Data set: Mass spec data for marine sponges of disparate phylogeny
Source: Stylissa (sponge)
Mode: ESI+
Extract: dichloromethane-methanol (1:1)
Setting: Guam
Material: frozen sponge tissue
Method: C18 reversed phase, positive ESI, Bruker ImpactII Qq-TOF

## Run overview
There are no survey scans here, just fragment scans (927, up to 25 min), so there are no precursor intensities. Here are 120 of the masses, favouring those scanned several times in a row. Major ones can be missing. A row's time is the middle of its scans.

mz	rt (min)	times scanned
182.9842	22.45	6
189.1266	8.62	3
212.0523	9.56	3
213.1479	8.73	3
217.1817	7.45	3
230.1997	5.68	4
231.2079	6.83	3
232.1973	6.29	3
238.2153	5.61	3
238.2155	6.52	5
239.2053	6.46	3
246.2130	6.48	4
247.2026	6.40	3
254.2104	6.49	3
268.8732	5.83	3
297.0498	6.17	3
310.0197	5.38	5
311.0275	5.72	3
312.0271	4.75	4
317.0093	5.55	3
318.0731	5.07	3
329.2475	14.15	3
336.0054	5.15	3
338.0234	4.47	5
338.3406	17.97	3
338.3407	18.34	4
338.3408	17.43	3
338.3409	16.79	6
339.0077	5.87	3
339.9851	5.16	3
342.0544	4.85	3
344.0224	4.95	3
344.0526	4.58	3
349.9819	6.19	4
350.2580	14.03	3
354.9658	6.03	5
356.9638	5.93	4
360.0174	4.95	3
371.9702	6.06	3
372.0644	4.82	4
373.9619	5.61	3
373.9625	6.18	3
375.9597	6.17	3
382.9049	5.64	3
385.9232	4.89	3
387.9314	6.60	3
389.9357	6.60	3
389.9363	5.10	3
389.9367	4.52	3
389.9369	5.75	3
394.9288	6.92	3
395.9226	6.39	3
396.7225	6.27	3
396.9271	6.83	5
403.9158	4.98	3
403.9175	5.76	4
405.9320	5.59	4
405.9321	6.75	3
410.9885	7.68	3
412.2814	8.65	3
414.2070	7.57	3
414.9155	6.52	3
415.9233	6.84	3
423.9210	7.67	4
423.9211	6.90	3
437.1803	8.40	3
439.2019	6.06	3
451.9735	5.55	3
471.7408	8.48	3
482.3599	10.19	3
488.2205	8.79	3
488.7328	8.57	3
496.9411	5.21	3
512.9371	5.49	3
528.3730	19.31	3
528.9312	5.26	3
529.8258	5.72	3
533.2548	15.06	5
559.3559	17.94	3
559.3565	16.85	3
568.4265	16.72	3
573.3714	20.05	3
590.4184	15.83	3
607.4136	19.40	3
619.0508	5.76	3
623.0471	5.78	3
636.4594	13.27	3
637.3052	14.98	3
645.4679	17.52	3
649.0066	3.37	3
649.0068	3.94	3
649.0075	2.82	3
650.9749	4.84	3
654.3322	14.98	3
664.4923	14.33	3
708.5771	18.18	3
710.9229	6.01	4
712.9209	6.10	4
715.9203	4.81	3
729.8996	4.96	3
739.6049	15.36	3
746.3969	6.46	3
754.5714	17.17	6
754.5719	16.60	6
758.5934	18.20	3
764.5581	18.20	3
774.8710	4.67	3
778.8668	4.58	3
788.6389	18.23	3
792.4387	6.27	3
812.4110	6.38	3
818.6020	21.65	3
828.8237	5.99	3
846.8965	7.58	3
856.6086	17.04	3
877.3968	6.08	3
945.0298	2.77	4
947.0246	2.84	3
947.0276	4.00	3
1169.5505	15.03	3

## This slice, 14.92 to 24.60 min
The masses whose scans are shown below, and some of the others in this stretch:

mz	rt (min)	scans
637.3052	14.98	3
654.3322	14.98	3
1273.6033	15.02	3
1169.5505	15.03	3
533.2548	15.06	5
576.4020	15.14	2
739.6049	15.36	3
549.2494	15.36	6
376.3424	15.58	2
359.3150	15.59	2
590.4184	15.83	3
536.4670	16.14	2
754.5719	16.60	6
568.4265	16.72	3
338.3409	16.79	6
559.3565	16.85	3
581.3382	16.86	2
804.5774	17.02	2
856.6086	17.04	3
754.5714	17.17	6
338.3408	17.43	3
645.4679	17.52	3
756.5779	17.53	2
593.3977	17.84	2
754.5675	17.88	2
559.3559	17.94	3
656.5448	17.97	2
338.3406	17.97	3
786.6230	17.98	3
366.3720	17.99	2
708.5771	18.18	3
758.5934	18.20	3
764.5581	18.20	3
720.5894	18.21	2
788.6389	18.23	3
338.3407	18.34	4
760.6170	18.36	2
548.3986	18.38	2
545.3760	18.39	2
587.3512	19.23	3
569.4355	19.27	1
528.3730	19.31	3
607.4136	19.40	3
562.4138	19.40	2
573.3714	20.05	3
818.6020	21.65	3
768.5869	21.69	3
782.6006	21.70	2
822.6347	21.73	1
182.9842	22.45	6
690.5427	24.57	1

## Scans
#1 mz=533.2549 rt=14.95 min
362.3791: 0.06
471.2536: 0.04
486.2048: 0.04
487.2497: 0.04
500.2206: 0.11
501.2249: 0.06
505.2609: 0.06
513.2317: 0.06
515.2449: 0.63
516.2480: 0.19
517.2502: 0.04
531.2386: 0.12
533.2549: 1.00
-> Best ion formula, uncertain: C33H33N4O3+. Estimated probability 0.72. Class: Tetrapyrroles and derivatives. A better scan would help confirm this.
Fragment ions:
  471.2536 = C32H31N4+
  487.2497 = C32H31N4O+
  500.2206 = C32H28N4O2+•
  501.2249 = C32H29N4O2+
  505.2609 = C32H33N4O2+
  515.2449 = C33H31N4O2+
  533.2549 = C33H33N4O3+ precursor

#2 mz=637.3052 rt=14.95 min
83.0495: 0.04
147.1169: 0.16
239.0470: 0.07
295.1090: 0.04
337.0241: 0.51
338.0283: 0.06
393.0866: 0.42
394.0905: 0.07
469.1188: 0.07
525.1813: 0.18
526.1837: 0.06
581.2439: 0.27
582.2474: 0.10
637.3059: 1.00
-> Best ion formula, uncertain: C33H51O8P2+. Estimated probability 0.58.
Fragment ions:
  83.0495 = C5H7O+
  147.1169 = C11H15+
  393.0866 = C15H23O8P2+
  469.1188 = C21H27O8P2+
  525.1813 = C25H35O8P2+
  581.2439 = C29H43O8P2+
  637.3059 = C33H51O8P2+ precursor
Candidates for C33H50O8P2 [M+H]+, with the chance of each:
  CC(C)(C)c1ccc(OP2(=O)OCC3(CO2)COP(=O)(Oc2ccc(C(C)(C)C)cc2C(C)(C)C)OC3)c(C(C)(C)C)c1: 0.47
  not listed: 0.53

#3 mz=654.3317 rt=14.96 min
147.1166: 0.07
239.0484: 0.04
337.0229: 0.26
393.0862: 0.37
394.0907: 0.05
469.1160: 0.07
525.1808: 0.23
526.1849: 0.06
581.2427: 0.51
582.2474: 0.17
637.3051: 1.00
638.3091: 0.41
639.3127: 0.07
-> Best ion formula, uncertain: C33H54NO8P2+. The call may need more than this one scan. Estimated probability 0.63.
Fragment ions:
  147.1166 = C11H15+
  393.0862 = C15H23O8P2+
  469.1160 = C21H27O8P2+
  525.1808 = C25H35O8P2+
  581.2427 = C29H43O8P2+
  637.3051 = C33H51O8P2+
Candidates for C33H50O8P2 [M+NH4]+, with the chance of each:
  CC(C)(C)c1ccc(OP2(=O)OCC3(CO2)COP(=O)(Oc2ccc(C(C)(C)C)cc2C(C)(C)C)OC3)c(C(C)(C)C)c1: 0.30
  not listed: 0.70

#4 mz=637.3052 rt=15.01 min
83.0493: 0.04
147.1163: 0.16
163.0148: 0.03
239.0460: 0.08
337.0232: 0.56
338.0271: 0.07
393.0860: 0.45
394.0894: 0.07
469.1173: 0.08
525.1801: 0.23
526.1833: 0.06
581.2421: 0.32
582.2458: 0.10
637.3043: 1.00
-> Best ion formula, uncertain: C33H51O8P2+. Estimated probability 0.58.
Fragment ions:
  83.0493 = C5H7O+
  147.1163 = C11H15+
  163.0148 = C5H8O4P+
  239.0460 = C11H12O4P+
  393.0860 = C15H23O8P2+
  469.1173 = C21H27O8P2+
  525.1801 = C25H35O8P2+
  581.2421 = C29H43O8P2+
  637.3043 = C33H51O8P2+ precursor

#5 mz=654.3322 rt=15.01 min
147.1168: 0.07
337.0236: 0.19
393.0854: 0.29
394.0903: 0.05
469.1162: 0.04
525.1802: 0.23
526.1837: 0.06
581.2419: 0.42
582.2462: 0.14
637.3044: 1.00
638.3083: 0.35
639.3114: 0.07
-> Best ion formula, uncertain: C33H54NO8P2+. The call may need more than this one scan. Estimated probability 0.59.
Fragment ions:
  147.1168 = C11H15+
  393.0854 = C15H23O8P2+
  469.1162 = C21H27O8P2+
  525.1802 = C25H35O8P2+
  581.2419 = C29H43O8P2+
  637.3044 = C33H51O8P2+
Candidates for C33H50O8P2 [M+NH4]+, with the chance of each:
  CC(C)(C)c1ccc(OP2(=O)OCC3(CO2)COP(=O)(Oc2ccc(C(C)(C)C)cc2C(C)(C)C)OC3)c(C(C)(C)C)c1: 0.30
  not listed: 0.70

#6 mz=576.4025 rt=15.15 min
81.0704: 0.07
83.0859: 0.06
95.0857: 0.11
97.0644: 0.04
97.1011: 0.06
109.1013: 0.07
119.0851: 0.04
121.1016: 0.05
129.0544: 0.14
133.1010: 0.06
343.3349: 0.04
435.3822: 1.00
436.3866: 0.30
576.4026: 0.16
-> Ion formula C30H59NO7P+; adduct and structure open. Estimated probability 0.97. Class: Glycerophospholipids.
Fragment ions:
  81.0704 = C6H9+
  83.0859 = C6H11+
  95.0857 = C7H11+
  97.0644 = C6H9O+
  97.1011 = C7H13+
  109.1013 = C8H13+
  119.0851 = C9H11+
  121.1016 = C9H13+
  129.0544 = C6H9O3+
  133.1010 = C10H13+
  343.3349 = C25H43+
  435.3822 = C28H51O3+
  576.4026 = C30H59NO7P+ precursor

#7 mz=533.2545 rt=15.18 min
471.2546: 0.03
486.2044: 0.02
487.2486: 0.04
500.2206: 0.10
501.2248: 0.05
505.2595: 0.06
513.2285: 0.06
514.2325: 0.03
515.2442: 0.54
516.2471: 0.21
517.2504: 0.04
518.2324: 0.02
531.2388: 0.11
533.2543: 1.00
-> Best ion formula, uncertain: C33H33N4O3+. Estimated probability 0.60.
Fragment ions:
  471.2546 = C32H31N4+
  487.2486 = C32H31N4O+
  500.2206 = C32H28N4O2+•
  505.2595 = C32H33N4O2+
  515.2442 = C33H31N4O2+
  533.2543 = C33H33N4O3+ precursor

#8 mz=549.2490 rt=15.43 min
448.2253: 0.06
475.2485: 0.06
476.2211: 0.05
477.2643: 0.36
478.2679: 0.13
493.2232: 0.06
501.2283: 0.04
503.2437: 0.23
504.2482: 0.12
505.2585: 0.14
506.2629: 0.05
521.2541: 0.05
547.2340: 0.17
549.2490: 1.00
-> Ion C33H33N4O4+, likely [M+H]+ of C33H32N4O4; structure open. Estimated probability 0.80. Class: Tetrapyrroles and derivatives.
Fragment ions:
  475.2485 = C31H31N4O+
  476.2211 = C32H30NO3+
  477.2643 = C31H33N4O+
  493.2232 = C30H29N4O3+
  501.2283 = C32H29N4O2+
  503.2437 = C32H31N4O2+
  504.2482 = C32H32N4O2+•
  505.2585 = C32H33N4O2+
  521.2541 = C32H33N4O3+
  549.2490 = C33H33N4O4+ precursor
Candidates for C33H32N4O4 [M+H]+, with the chance of each:
  C=Cc1c(C)c2cc3nc4c5c6nc(cc7[nH]c(cc1[nH]2)c(C)c7CC)C(C)=C6C(=O)OC5(O)C(=O)CCC4C3C: 0.10
  C=CC1=C(C)c2cc3[nH]c(c4c5[nH]c(cc6nc(cc1n2)C(C)=C6CC)c(C)c5C(=O)OC4=O)C(CCC=O)C3C (in silico): 0.09
  not listed: 0.81

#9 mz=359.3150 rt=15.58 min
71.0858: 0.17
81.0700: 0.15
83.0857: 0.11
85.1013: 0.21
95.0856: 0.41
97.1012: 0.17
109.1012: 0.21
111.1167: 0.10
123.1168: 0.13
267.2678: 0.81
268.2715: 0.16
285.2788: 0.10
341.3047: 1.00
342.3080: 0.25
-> [M+H]+ of C21H42O4. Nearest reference: MG 18:0; the fit is partial. Compound class: monoacylglycerol.
Fragment ions:
  71.0858 = C5H11+
  81.0700 = C6H9+
  83.0857 = C6H11+
  85.1013 = C6H13+
  95.0856 = C7H11+
  97.1012 = C7H13+
  109.1012 = C8H13+
  111.1167 = C8H15+
  123.1168 = C9H15+
  267.2678 = C18H35O+
  285.2788 = C18H37O2+
  341.3047 = C21H41O3+

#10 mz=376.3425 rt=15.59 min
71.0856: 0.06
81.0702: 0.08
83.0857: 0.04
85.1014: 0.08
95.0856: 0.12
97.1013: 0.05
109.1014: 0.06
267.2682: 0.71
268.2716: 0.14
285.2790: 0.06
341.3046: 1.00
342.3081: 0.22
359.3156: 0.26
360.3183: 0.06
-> Comes out with scan 9, and the two masses fit one molecule, C21H42O4, as [M+H]+ there and [M+NH4]+ here. Likely the lipid MG 18:0 (C21H42O4, [M+NH4]+). Estimated probability 0.75.
Fragment ions:
  71.0856 = C5H11+
  81.0702 = C6H9+
  83.0857 = C6H11+
  85.1014 = C6H13+
  95.0856 = C7H11+
  97.1013 = C7H13+
  109.1014 = C8H13+
  267.2682 = C18H35O+
  285.2790 = C18H37O2+
  341.3046 = C21H41O3+
  359.3156 = C21H43O4+

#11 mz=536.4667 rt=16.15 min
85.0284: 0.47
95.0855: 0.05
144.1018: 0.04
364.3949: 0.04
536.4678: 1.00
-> Ion formula C33H62NO4+; adduct and structure open. Estimated probability 0.98.
Fragment ions:
  85.0284 = C4H5O2+
  95.0855 = C7H11+
  144.1018 = C7H14NO2+
  364.3949 = C25H50N+
  536.4678 = C33H62NO4+ precursor

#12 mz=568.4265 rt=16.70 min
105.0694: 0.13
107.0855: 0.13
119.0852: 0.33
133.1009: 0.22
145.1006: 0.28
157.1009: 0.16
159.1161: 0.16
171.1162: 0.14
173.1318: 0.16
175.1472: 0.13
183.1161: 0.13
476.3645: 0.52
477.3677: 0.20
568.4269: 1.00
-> Fragments with one fitting formula: 171.1162 C13H15+, 157.1009 C12H13+, 145.1006 C11H13+, 133.1009 C10H13+, 119.0852 C9H11+, 107.0855 C8H11+, 105.0694 C8H9+.

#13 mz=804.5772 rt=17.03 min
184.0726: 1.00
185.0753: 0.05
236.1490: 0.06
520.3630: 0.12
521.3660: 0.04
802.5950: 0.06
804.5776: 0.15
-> Level 3: DGTS 40:10 | C50H77NO7 | [M+H]+. Only the total of carbons and double bonds is known.
Fragment ions:
  236.1490 = C10H22NO5+
  520.3630 = C30H50NO6+
  804.5776 = C50H78NO7+ precursor

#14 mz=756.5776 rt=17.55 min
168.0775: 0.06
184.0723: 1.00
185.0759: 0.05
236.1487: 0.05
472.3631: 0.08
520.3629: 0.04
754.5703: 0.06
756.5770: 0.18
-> Lipid: DGTS 36:6 (C46H77NO7, [M+H]+).
Fragment ions:
  236.1487 = C10H22NO5+
  472.3631 = C26H50NO6+
  520.3629 = C30H50NO6+

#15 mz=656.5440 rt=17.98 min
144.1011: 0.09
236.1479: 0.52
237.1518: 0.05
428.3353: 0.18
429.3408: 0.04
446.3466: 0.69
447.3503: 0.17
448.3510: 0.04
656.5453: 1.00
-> DGTS 28:0, C38H73NO7, [M+H]+; DGTS or DGTA betaine lipid by its class-specific fragments.
Fragment ions:
  144.1011 = C7H14NO2+
  236.1479 = C10H22NO5+
  428.3353 = C24H46NO5+
  446.3466 = C24H48NO6+
  656.5453 = C38H74NO7+ precursor

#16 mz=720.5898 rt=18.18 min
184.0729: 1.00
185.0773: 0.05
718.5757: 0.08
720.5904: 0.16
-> Likely the lipid PC O-32:0 (C40H82NO7P, [M+H]+). A better scan would help confirm this. Estimated probability 0.82.
Fragment ions:
  184.0729 = C5H15NO4P+
  720.5904 = C40H83NO7P+ precursor

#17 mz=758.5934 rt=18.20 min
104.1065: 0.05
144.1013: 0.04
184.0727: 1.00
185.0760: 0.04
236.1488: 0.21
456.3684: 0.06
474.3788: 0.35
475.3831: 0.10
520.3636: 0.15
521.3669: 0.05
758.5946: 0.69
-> [M+H]+ of DGTS 36:5, C46H79NO7 (rule-based lipid annotation).
Fragment ions:
  144.1013 = C7H14NO2+
  236.1488 = C10H22NO5+
  456.3684 = C26H50NO5+
  474.3788 = C26H52NO6+
  520.3636 = C30H50NO6+
  758.5946 = C46H80NO7+ precursor

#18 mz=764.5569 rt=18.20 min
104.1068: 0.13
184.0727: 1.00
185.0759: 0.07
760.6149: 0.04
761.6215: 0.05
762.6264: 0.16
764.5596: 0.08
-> Comes out with scan 16, and the two masses fit one molecule, C40H82NO7P, as [M+H]+ there and [M+2Na-H]+ here. From this scan alone: [M+H]+ of PC O-36:6, C44H78NO7P (rule-based lipid annotation). Only the total of carbons and double bonds is known.
Fragment ions:
  104.1068 = C5H14NO+
  184.0727 = C5H15NO4P+
  764.5596 = C44H79NO7P+ precursor

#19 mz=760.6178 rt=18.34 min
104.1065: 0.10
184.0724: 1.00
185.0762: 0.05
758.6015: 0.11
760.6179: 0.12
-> Lipid: PC O-35:1 (C43H86NO7P, [M+H]+). Sum composition; the individual chains are not resolved.
Fragment ions:
  104.1065 = C5H14NO+
  184.0724 = C5H15NO4P+
  760.6179 = C43H87NO7P+ precursor

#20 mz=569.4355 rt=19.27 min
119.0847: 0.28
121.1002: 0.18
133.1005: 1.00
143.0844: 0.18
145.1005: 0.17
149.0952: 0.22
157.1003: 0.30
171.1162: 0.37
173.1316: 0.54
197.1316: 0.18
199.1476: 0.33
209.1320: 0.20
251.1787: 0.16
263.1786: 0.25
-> Tentative: Zeaxanthin (C40H56O2, [M+H]+), C(C=CC=C(C)C=CC=C(C)C=CC1=C(C)CC(O)CC1(C)C)=C(C)C=CC=C(C)C=CC1=C(C)CC(O)CC1(C)C, or a close isomer.
Fragment ions:
  119.0847 = C9H11+
  121.1002 = C9H13+
  133.1005 = C10H13+
  143.0844 = C11H11+
  145.1005 = C11H13+
  157.1003 = C12H13+
  171.1162 = C13H15+
  173.1316 = C13H17+
  197.1316 = C15H17+
  199.1476 = C15H19+
  209.1320 = C16H17+

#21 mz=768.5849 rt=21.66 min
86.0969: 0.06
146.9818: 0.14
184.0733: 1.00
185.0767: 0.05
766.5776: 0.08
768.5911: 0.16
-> Ion formula C44H83NO7P+; adduct and structure open. Estimated probability 0.96. Class: Glycerophospholipids.
Fragment ions:
  86.0969 = C5H12N+
  184.0733 = C5H15NO4P+
  768.5911 = C44H83NO7P+ precursor

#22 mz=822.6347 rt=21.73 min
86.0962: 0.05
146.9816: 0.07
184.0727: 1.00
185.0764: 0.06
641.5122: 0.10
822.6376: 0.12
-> Ion C48H89NO7P+, likely [M+H]+ of C48H88NO7P; structure open. Estimated probability 0.97.
Fragment ions:
  86.0962 = C5H12N+
  184.0727 = C5H15NO4P+
  822.6376 = C48H89NO7P+ precursor

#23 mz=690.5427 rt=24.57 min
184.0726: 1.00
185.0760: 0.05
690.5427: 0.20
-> Ion formula C38H77NO7P+; adduct and structure open. Estimated probability 0.99. Class: Glycerophospholipids.
Fragment ions:
  184.0726 = C5H15NO4P+
  690.5427 = C38H77NO7P+ precursor

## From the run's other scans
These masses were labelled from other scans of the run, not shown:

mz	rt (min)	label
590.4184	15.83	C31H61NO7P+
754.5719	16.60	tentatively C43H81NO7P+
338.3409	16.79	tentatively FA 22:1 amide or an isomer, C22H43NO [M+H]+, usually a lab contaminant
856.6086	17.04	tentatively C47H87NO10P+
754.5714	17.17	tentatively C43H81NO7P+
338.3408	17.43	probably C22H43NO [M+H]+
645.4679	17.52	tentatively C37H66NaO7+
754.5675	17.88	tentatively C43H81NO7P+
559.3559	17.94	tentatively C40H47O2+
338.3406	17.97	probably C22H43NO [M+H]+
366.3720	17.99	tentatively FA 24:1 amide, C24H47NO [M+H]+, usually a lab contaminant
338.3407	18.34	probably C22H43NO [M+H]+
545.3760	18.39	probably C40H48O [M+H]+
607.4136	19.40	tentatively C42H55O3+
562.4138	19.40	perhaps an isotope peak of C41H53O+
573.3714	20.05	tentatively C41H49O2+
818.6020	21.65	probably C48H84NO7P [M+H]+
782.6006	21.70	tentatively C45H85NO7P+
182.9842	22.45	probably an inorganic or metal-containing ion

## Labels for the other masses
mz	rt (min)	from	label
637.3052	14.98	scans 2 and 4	tentatively C33H51O8P2+
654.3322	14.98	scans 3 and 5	tentatively C33H54NO8P2+
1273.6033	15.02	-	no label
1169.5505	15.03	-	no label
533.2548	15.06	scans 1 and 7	tentatively C33H33N4O3+
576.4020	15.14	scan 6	C30H59NO7P+
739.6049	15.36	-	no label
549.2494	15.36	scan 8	probably C33H32N4O4 [M+H]+
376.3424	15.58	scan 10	likely MG 18:0, C21H42O4 [M+NH4]+
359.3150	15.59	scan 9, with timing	probably [M+H]+ of the molecule that gives 376.3424 (likely MG 18:0)
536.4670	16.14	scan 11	C33H62NO4+
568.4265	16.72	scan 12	no label
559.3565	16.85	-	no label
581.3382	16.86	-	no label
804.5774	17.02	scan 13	DGTS 40:10, C50H77NO7 [M+H]+
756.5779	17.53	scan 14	DGTS 36:6, C46H77NO7 [M+H]+
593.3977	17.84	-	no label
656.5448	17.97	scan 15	DGTS 28:0, C38H73NO7 [M+H]+
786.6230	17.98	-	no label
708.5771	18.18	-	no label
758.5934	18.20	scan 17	DGTS 36:5, C46H79NO7 [M+H]+
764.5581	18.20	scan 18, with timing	PC O-36:6, C44H78NO7P [M+H]+, though it may just be [M+2Na-H]+ of the molecule that gives 720.5894 (likely PC O-32:0)
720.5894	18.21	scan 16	likely PC O-32:0, C40H82NO7P [M+H]+
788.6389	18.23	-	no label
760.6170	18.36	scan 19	PC O-35:1, C43H86NO7P [M+H]+
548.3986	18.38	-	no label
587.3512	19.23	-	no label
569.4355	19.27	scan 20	tentatively Zeaxanthin or an isomer, C40H56O2 [M+H]+
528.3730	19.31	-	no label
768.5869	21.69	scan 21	C44H83NO7P+
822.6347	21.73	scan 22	probably C48H88NO7P [M+H]+
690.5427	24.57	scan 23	C38H77NO7P+

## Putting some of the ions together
- At 15.58 min, 2 masses probably come from one molecule, likely MG 18:0 (C21H42O4): 376.3424 [M+NH4]+ and 359.3150 [M+H]+.